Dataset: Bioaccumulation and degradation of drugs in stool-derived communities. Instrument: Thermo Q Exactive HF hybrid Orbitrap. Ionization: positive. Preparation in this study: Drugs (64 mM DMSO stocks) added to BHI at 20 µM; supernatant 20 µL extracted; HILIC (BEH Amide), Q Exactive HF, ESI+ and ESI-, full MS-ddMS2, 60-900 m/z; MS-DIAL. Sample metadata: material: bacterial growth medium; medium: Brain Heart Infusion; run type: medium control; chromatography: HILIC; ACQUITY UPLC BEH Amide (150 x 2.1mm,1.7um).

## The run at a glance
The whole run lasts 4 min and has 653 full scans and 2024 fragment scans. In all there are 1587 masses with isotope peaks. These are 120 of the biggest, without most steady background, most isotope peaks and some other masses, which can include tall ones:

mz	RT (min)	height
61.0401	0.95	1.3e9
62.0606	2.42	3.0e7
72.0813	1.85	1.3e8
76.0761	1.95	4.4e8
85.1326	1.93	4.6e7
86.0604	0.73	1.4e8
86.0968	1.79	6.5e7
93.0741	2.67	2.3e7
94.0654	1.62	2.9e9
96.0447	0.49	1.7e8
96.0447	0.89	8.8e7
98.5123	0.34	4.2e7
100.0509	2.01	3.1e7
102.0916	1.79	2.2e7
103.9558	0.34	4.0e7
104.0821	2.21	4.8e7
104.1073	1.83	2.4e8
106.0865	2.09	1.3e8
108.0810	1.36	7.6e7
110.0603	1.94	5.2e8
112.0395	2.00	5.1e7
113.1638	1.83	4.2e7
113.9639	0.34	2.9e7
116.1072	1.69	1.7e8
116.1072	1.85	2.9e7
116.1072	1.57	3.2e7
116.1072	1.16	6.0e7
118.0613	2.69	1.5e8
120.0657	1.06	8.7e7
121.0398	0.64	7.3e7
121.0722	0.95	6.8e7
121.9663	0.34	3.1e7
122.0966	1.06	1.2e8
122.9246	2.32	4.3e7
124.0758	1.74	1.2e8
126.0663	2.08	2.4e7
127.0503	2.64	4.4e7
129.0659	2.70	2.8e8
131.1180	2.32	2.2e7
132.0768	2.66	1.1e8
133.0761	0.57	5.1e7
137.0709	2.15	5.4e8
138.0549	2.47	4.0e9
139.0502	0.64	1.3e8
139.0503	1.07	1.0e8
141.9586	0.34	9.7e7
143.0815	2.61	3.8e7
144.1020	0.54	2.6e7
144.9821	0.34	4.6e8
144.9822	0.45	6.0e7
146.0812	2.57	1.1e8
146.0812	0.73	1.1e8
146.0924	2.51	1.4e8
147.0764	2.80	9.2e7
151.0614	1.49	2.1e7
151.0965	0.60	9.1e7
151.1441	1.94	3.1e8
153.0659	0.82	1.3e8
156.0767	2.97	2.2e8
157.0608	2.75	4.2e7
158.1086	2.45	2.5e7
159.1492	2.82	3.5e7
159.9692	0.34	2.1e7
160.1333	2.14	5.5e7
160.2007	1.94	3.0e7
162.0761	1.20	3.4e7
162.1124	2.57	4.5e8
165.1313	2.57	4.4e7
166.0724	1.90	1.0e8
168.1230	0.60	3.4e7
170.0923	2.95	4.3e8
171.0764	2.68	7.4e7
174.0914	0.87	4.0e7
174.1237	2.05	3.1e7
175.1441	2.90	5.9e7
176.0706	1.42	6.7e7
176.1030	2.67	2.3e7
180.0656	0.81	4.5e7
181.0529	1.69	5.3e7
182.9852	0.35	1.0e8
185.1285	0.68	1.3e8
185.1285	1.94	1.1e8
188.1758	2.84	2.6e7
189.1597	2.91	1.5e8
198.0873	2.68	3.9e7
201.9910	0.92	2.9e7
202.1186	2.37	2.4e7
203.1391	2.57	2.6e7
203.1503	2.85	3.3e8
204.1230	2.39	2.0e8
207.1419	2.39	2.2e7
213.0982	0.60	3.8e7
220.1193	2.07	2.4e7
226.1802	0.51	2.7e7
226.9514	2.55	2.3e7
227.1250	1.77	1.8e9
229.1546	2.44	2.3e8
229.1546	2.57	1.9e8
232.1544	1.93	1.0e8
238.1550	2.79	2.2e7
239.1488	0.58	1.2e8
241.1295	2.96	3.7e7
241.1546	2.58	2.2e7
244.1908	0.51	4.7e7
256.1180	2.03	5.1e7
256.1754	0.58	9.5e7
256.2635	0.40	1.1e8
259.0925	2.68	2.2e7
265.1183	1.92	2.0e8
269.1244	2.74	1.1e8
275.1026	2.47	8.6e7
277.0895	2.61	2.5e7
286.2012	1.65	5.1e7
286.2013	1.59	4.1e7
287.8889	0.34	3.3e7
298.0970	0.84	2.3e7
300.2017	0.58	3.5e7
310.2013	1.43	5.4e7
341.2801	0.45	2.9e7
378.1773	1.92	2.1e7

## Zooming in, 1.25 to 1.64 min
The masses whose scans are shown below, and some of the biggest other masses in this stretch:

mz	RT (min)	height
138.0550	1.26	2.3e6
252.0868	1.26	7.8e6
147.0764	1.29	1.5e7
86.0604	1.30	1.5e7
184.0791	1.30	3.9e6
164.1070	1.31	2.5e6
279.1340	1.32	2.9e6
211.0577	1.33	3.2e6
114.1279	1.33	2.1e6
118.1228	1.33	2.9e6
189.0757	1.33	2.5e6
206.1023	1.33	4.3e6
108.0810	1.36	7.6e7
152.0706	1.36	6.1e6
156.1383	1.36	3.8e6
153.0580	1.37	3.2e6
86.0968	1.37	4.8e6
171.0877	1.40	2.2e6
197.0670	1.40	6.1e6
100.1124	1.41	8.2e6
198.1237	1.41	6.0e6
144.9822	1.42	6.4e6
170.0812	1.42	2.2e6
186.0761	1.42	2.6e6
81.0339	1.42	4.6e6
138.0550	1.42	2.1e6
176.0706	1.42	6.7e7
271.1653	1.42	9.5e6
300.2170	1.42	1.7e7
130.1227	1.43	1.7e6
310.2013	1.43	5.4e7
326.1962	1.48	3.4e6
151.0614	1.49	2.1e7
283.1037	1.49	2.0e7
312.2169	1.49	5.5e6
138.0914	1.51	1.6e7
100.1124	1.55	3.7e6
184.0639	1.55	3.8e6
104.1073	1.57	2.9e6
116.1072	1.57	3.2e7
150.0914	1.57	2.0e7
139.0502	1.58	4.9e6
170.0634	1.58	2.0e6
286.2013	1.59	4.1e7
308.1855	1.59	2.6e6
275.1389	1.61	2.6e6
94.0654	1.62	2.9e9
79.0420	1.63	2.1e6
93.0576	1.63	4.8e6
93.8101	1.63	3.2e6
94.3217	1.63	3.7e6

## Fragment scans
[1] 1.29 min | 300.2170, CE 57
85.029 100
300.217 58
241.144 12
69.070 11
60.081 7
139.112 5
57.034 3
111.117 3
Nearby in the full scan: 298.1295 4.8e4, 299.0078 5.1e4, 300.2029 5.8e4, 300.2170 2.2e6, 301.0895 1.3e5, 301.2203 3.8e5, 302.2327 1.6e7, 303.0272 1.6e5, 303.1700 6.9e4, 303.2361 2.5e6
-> Fragments are those of a acylcarnitine. Mass fits CAR 9:1, C16H29NO4, as [M+H]+.
Annotated peaks:
  60.081 C3H10N+
  69.070 C5H9+
  85.029 C4H5O2+
  139.112 C9H15O+
  241.144 C13H21O4+ loss of C3H9N
  300.217 C16H30NO4+ (precursor)

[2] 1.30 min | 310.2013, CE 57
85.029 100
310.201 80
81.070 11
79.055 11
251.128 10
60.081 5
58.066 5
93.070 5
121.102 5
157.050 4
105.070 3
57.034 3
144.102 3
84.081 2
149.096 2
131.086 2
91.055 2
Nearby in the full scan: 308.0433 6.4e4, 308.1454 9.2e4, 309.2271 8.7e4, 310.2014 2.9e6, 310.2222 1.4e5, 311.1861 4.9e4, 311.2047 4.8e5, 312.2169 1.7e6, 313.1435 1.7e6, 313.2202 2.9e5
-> Level 3: CAR 10:3 | C17H27NO4 | [M+H]+.
Annotated peaks:
  58.066 C3H8N+
  60.081 C3H10N+
  79.055 C6H7+
  81.070 C6H9+
  85.029 C4H5O2+
  93.070 C7H9+
  121.102 C9H13+
  251.128 C14H19O4+ loss of C3H9N
  310.201 C17H28NO4+ (precursor)

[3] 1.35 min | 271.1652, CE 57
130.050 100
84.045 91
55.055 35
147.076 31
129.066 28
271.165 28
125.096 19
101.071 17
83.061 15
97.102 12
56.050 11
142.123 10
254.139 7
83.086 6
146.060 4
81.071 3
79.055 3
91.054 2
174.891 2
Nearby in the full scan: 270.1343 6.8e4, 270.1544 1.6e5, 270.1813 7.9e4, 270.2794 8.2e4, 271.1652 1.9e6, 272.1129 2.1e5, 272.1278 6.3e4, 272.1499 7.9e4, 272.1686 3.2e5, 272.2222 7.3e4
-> Ion C13H23N2O4+, likely [M+H]+ of C13H22N2O4; structure open. Estimated probability 0.91. Likely class: Carboxylic acids and derivatives.
Annotated peaks:
  55.055 C4H7+
  56.050 C3H6N+
  83.061 C4H7N2+
  83.086 C6H11+
  84.045 C4H6NO+
  97.102 C7H13+
  101.071 C4H9N2O+
  125.096 C8H13O+
  129.066 C5H9N2O2+
  130.050 C5H8NO3+
  142.123 C8H16NO+
  147.076 C5H11N2O3+
  254.139 C13H20NO4+ loss of NH3
  271.165 C13H23N2O4+ (precursor)

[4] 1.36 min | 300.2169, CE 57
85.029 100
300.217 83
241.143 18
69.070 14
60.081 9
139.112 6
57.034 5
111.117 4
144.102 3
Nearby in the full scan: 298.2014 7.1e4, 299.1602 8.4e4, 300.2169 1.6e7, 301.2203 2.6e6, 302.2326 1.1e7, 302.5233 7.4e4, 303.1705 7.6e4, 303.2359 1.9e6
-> Lipid: CAR 9:1 (C16H29NO4, [M+H]+).
Annotated peaks:
  57.034 C3H5O+
  60.081 C3H10N+
  69.070 C5H9+
  85.029 C4H5O2+
  139.112 C9H15O+
  241.143 C13H21O4+ loss of C3H9N
  300.217 C16H30NO4+ (precursor)

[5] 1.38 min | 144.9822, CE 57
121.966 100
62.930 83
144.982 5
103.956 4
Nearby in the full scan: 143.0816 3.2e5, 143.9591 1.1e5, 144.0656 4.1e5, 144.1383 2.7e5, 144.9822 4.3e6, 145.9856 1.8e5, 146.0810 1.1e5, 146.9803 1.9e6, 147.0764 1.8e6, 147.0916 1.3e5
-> Reads as inorganic or metal-containing ion. Estimated probability 0.80.

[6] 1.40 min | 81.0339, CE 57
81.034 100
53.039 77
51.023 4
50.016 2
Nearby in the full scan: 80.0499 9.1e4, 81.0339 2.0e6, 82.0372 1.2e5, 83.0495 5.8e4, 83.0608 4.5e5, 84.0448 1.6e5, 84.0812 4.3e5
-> The ion is C5H5O+. Estimated probability 1.00.
Annotated peaks:
  51.023 C4H3+ loss of CH2O
  53.039 C4H5+ loss of CO
  81.034 C5H5O+ (precursor)

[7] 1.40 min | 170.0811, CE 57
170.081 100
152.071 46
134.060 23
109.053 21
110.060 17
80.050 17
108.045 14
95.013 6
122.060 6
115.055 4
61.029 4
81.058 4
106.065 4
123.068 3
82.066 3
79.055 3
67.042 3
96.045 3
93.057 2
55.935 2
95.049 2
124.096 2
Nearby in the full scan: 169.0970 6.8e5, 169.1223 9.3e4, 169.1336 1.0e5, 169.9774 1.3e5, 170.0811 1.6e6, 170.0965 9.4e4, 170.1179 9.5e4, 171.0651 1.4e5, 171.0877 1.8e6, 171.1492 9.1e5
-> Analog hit: Ginkgotoxin | COCc1c(CO)cnc(C)c1O | [M+H]+ | delta -14.0157 | -CH2. Ion C8H12NO3+, neutral C8H11NO3. Treat the relationship as a lead only.
Annotated peaks:
  79.055 C6H7+ loss of C2H5NO3
  80.050 C5H6N+ loss of C3H6O3
  82.066 C5H8N+ loss of C3H4O3
  95.049 C6H7O+ loss of C2H5NO2
  96.045 C5H6NO+ loss of C3H6O2
  106.065 C7H8N+ loss of CH2O2 + H2O
  109.053 C6H7NO+•
  110.060 C6H8NO+ loss of C2H4O2
  134.060 C8H8NO+ loss of 2 H2O
  152.071 C8H10NO2+ loss of H2O
  170.081 C8H12NO3+ (precursor)

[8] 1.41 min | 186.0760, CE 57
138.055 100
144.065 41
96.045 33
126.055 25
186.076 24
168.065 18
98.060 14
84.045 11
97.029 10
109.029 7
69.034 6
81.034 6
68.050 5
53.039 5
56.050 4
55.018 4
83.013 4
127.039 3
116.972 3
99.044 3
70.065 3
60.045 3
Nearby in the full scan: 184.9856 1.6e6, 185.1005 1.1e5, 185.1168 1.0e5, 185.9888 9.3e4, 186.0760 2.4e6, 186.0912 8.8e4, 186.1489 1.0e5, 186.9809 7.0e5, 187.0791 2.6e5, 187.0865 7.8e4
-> The ion is C8H12NO4+. Estimated probability 1.00. Likely class: Organooxygen compounds.
Annotated peaks:
  53.039 C4H5+
  56.050 C3H6N+
  68.050 C4H6N+
  69.034 C4H5O+
  81.034 C5H5O+
  84.045 C4H6NO+
  96.045 C5H6NO+ loss of C3H6O3
  97.029 C5H5O2+ loss of C3H7NO2
  98.060 C5H8NO+ loss of C3H4O3
  109.029 C6H5O2+ loss of C2H7NO2
  126.055 C6H8NO2+ loss of C2H4O2
  138.055 C7H8NO2+ loss of CH4O2
  144.065 C6H10NO3+ loss of C2H2O
  168.065 C8H10NO3+ loss of H2O
  186.076 C8H12NO4+ (precursor)

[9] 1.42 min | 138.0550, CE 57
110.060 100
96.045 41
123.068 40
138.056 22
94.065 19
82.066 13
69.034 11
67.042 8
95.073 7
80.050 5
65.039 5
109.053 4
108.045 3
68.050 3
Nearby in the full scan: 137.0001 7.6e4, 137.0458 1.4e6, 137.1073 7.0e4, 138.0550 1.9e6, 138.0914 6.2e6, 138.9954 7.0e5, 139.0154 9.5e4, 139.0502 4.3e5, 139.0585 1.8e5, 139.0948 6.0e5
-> The ion is C7H8NO2+. Estimated probability 1.00.
Annotated peaks:
  65.039 C5H5+ loss of C2H3NO2
  69.034 C4H5O+ loss of C3H3NO
  80.050 C5H6N+ loss of C2H2O2
  82.066 C5H8N+ loss of C2O2
  94.065 C6H8N+ loss of CO2
  96.045 C5H6NO+ loss of C2H2O
  110.060 C6H8NO+ loss of CO
  138.056 C7H8NO2+ (precursor)

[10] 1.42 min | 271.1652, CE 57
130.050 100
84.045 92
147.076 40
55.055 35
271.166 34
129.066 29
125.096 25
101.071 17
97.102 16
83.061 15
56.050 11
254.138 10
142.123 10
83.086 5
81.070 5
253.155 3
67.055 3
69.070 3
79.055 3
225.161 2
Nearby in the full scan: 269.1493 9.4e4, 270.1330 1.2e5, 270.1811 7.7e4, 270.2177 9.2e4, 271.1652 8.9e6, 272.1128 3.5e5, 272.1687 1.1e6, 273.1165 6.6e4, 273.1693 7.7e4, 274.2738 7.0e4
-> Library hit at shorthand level: FA 8:1 amide of glutamine | C13H22N2O4 | [M+H]+. Belongs to N-acyl amide.
Annotated peaks:
  55.055 C4H7+
  56.050 C3H6N+
  67.055 C5H7+
  69.070 C5H9+
  79.055 C6H7+
  81.070 C6H9+
  83.061 C4H7N2+
  83.086 C6H11+
  84.045 C4H6NO+
  97.102 C7H13+
  101.071 C4H9N2O+
  125.096 C8H13O+
  129.066 C5H9N2O2+
  130.050 C5H8NO3+
  142.123 C8H16NO+
  147.076 C5H11N2O3+
  225.161 C12H21N2O2+ loss of CH2O2
  253.155 C13H21N2O3+ loss of H2O
  254.138 C13H20NO4+ loss of NH3
  271.166 C13H23N2O4+ (precursor)

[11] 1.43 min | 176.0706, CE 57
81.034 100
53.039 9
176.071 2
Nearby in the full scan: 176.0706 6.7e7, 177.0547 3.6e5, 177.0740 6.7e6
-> The ion is C10H10NO2+. Estimated probability 0.98.
Annotated peaks:
  53.039 C4H5+
  81.034 C5H5O+ loss of C5H5NO
  176.071 C10H10NO2+ (precursor)

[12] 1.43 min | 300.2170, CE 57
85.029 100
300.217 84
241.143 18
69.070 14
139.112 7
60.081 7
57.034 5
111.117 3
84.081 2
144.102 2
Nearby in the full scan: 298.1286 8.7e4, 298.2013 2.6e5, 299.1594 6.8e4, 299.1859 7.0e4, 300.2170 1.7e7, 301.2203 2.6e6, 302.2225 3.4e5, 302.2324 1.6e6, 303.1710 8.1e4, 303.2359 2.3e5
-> CAR 9:1, C16H29NO4, [M+H]+; acylcarnitine by its class-specific fragments.
Annotated peaks:
  57.034 C3H5O+
  60.081 C3H10N+
  69.070 C5H9+
  85.029 C4H5O2+
  139.112 C9H15O+
  241.143 C13H21O4+ loss of C3H9N
  300.217 C16H30NO4+ (precursor)

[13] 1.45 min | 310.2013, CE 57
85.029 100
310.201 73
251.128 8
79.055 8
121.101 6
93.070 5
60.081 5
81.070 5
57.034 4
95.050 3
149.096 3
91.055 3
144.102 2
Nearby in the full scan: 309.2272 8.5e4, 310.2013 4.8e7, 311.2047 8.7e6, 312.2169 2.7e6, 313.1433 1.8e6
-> [M+H]+ of CAR 10:3, C17H27NO4 (rule-based lipid annotation).
Annotated peaks:
  60.081 C3H10N+
  79.055 C6H7+
  81.070 C6H9+
  85.029 C4H5O2+
  93.070 C7H9+
  121.101 C9H13+
  251.128 C14H19O4+ loss of C3H9N
  310.201 C17H28NO4+ (precursor)

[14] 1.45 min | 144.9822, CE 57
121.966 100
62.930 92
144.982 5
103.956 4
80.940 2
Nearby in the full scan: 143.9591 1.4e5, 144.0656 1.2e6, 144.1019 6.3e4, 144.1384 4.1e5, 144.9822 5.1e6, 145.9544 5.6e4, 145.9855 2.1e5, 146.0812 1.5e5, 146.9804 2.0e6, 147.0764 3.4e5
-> Reads as inorganic or metal-containing ion. Estimated probability 0.80.

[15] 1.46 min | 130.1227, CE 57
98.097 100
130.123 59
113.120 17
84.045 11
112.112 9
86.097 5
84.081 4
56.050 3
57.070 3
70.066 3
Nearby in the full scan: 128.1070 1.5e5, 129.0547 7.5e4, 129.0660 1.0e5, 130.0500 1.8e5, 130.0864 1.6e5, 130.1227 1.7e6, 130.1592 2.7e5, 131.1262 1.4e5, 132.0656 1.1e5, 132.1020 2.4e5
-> Ion C7H16NO+, likely [M+H]+ of C7H15NO; structure open. Estimated probability 0.94.
Candidates for C7H15NO [M+H]+, with the chance of each:
  2,6-dimethyl-1-oxidopiperidin-1-ium, CC1CCCC(C)[NH+]1[O-] (0.13)
  1-ethyl-1-oxidopiperidin-1-ium, CC[N+]1([O-])CCCCC1 (0.03)
  something else (0.84)
Annotated peaks:
  86.097 C5H12N+ loss of C2H4O
  98.097 C6H12N+ loss of CH4O
  112.112 C7H14N+ loss of H2O
  130.123 C7H16NO+ (precursor)

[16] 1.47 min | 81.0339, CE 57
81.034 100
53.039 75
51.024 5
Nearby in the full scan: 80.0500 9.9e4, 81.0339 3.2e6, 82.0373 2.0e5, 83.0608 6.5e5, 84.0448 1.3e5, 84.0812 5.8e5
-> Appears at about the same time as scan 11, whose fragments include this mass, so it may be a piece broken off in the ion source. Going by this scan only: The ion is C5H5O+. Estimated probability 1.00.
Annotated peaks:
  51.024 C4H3+ loss of CH2O
  53.039 C4H5+ loss of CO
  81.034 C5H5O+ (precursor)

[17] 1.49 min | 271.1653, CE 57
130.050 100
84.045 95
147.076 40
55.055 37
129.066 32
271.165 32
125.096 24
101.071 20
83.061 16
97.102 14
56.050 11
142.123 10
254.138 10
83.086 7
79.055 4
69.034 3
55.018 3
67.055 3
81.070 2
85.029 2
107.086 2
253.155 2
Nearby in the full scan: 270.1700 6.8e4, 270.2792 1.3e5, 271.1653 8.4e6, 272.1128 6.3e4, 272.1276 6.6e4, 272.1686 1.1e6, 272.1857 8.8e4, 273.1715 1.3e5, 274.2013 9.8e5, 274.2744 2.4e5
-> Ion C13H23N2O4+, likely [M+H]+ of C13H22N2O4; structure open. Estimated probability 0.91. Likely class: Carboxylic acids and derivatives.
Annotated peaks:
  55.055 C4H7+
  56.050 C3H6N+
  83.061 C4H7N2+
  83.086 C6H11+
  84.045 C4H6NO+
  97.102 C7H13+
  101.071 C4H9N2O+
  125.096 C8H13O+
  129.066 C5H9N2O2+
  130.050 C5H8NO3+
  142.123 C8H16NO+
  147.076 C5H11N2O3+
  271.165 C13H23N2O4+ (precursor)

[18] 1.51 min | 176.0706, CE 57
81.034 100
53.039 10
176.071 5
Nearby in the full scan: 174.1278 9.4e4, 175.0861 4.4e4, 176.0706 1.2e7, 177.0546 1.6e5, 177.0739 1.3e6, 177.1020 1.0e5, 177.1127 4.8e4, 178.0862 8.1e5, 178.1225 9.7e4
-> The ion is C10H10NO2+. Estimated probability 0.98.
Annotated peaks:
  53.039 C4H5+
  81.034 C5H5O+ loss of C5H5NO
  176.071 C10H10NO2+ (precursor)

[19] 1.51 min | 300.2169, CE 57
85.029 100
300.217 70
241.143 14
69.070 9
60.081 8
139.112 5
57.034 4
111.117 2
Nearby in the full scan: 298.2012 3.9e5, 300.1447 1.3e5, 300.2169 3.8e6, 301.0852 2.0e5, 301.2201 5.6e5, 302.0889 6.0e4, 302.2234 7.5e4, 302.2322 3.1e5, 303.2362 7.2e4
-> Level 3: CAR 9:1 | C16H29NO4 | [M+H]+.
Annotated peaks:
  60.081 C3H10N+
  69.070 C5H9+
  85.029 C4H5O2+
  139.112 C9H15O+
  241.143 C13H21O4+ loss of C3H9N
  300.217 C16H30NO4+ (precursor)

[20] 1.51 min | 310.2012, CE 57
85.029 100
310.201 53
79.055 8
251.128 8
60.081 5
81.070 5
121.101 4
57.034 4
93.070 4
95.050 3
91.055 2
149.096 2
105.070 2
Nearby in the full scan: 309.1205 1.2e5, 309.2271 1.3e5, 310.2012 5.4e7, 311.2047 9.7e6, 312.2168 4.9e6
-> Lipid: CAR 10:3 (C17H27NO4, [M+H]+). The chain is known only by its carbons and double bonds.
Annotated peaks:
  57.034 C3H5O+
  60.081 C3H10N+
  79.055 C6H7+
  81.070 C6H9+
  85.029 C4H5O2+
  121.101 C9H13+
  251.128 C14H19O4+ loss of C3H9N
  310.201 C17H28NO4+ (precursor)

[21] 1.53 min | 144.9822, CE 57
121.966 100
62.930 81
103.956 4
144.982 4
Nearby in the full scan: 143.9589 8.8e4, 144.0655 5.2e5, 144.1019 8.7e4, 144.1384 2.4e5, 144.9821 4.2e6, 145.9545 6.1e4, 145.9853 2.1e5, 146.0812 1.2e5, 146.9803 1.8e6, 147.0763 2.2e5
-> Reads as inorganic or metal-containing ion. Estimated probability 0.80.

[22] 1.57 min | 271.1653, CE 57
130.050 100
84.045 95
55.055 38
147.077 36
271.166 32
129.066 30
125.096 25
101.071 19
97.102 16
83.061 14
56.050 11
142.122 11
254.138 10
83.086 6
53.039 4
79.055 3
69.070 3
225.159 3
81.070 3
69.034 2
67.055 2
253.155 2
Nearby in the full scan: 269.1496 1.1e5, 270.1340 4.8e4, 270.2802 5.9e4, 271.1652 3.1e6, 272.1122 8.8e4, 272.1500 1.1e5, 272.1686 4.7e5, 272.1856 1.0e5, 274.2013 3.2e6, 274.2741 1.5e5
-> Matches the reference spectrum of FA 8:1 amide of glutamine: C13H22N2O4, ion [M+H]+. The chain is known only by its carbons and double bonds. Belongs to N-acyl amide.
Annotated peaks:
  55.055 C4H7+
  56.050 C3H6N+
  67.055 C5H7+
  69.034 C4H5O+
  69.070 C5H9+
  79.055 C6H7+
  81.070 C6H9+
  83.061 C4H7N2+
  83.086 C6H11+
  84.045 C4H6NO+
  97.102 C7H13+
  101.071 C4H9N2O+
  125.096 C8H13O+
  129.066 C5H9N2O2+
  130.050 C5H8NO3+
  142.122 C8H16NO+
  147.077 C5H11N2O3+
  225.159 C12H21N2O2+ loss of CH2O2
  253.155 C13H21N2O3+ loss of H2O
  271.166 C13H23N2O4+ (precursor)

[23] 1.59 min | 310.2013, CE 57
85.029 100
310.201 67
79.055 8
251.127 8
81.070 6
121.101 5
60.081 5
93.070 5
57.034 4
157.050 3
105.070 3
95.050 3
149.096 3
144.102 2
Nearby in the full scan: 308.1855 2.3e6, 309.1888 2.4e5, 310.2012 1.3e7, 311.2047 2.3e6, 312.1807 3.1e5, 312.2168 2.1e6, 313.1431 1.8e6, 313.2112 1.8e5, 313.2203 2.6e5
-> Level 3: CAR 10:3 | C17H27NO4 | [M+H]+.
Annotated peaks:
  60.081 C3H10N+
  79.055 C6H7+
  81.070 C6H9+
  85.029 C4H5O2+
  93.070 C7H9+
  121.101 C9H13+
  310.201 C17H28NO4+ (precursor)

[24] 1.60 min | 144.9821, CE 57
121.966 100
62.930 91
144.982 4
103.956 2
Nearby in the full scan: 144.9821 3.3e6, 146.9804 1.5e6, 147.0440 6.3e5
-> Reads as inorganic or metal-containing ion. Estimated probability 0.80.

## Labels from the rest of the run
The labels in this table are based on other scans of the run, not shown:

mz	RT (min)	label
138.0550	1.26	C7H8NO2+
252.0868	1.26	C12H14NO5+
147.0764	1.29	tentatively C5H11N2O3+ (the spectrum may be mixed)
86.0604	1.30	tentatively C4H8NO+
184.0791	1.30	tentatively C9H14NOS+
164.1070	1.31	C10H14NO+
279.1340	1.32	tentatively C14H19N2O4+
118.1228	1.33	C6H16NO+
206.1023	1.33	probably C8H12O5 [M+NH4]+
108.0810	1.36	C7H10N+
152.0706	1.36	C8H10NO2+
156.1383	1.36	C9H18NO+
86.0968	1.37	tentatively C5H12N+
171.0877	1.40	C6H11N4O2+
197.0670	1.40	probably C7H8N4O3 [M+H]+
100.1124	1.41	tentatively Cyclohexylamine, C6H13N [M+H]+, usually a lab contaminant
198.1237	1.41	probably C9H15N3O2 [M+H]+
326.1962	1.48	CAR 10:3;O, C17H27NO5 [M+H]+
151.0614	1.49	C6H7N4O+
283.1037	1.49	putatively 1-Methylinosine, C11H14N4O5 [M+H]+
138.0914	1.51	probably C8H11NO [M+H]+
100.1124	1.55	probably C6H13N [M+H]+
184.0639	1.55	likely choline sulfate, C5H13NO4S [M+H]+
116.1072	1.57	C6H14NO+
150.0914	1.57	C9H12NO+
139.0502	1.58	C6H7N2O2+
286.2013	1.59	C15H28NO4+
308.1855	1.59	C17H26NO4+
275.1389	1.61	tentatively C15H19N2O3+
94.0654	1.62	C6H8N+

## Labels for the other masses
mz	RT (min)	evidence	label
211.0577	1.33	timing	probably [M+Na]+ of the molecule that gives 206.1023 (C8H12O5)
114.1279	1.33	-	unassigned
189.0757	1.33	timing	probably [M+H]+ of the molecule that gives 206.1023 (C8H12O5)
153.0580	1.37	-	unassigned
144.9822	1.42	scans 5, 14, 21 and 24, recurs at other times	probably an inorganic or metal-containing ion (perhaps background, or a peak's tail)
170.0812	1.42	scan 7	probably C8H11NO3 [M+H]+
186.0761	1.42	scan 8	C8H12NO4+
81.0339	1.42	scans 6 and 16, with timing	C5H5O+, probably an in-source fragment of the molecule that gives 176.0706 (C10H10NO2+)
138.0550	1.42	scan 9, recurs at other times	C7H8NO2+ (perhaps background, or a peak's tail)
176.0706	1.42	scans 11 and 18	C10H10NO2+
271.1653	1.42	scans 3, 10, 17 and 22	putatively FA 8:1 amide of glutamine, C13H22N2O4 [M+H]+
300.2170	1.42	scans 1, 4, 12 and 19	CAR 9:1, C16H29NO4 [M+H]+
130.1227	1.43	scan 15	probably C7H15NO [M+H]+
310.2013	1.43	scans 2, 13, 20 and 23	CAR 10:3, C17H27NO4 [M+H]+
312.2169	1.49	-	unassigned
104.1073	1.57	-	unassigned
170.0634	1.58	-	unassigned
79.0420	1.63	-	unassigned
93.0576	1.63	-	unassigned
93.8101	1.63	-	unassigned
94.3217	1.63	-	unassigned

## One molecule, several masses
- At 1.33 min, 3 masses probably come from one molecule, C8H12O5: 206.1023 [M+NH4]+, 189.0757 [M+H]+ and 211.0577 [M+Na]+.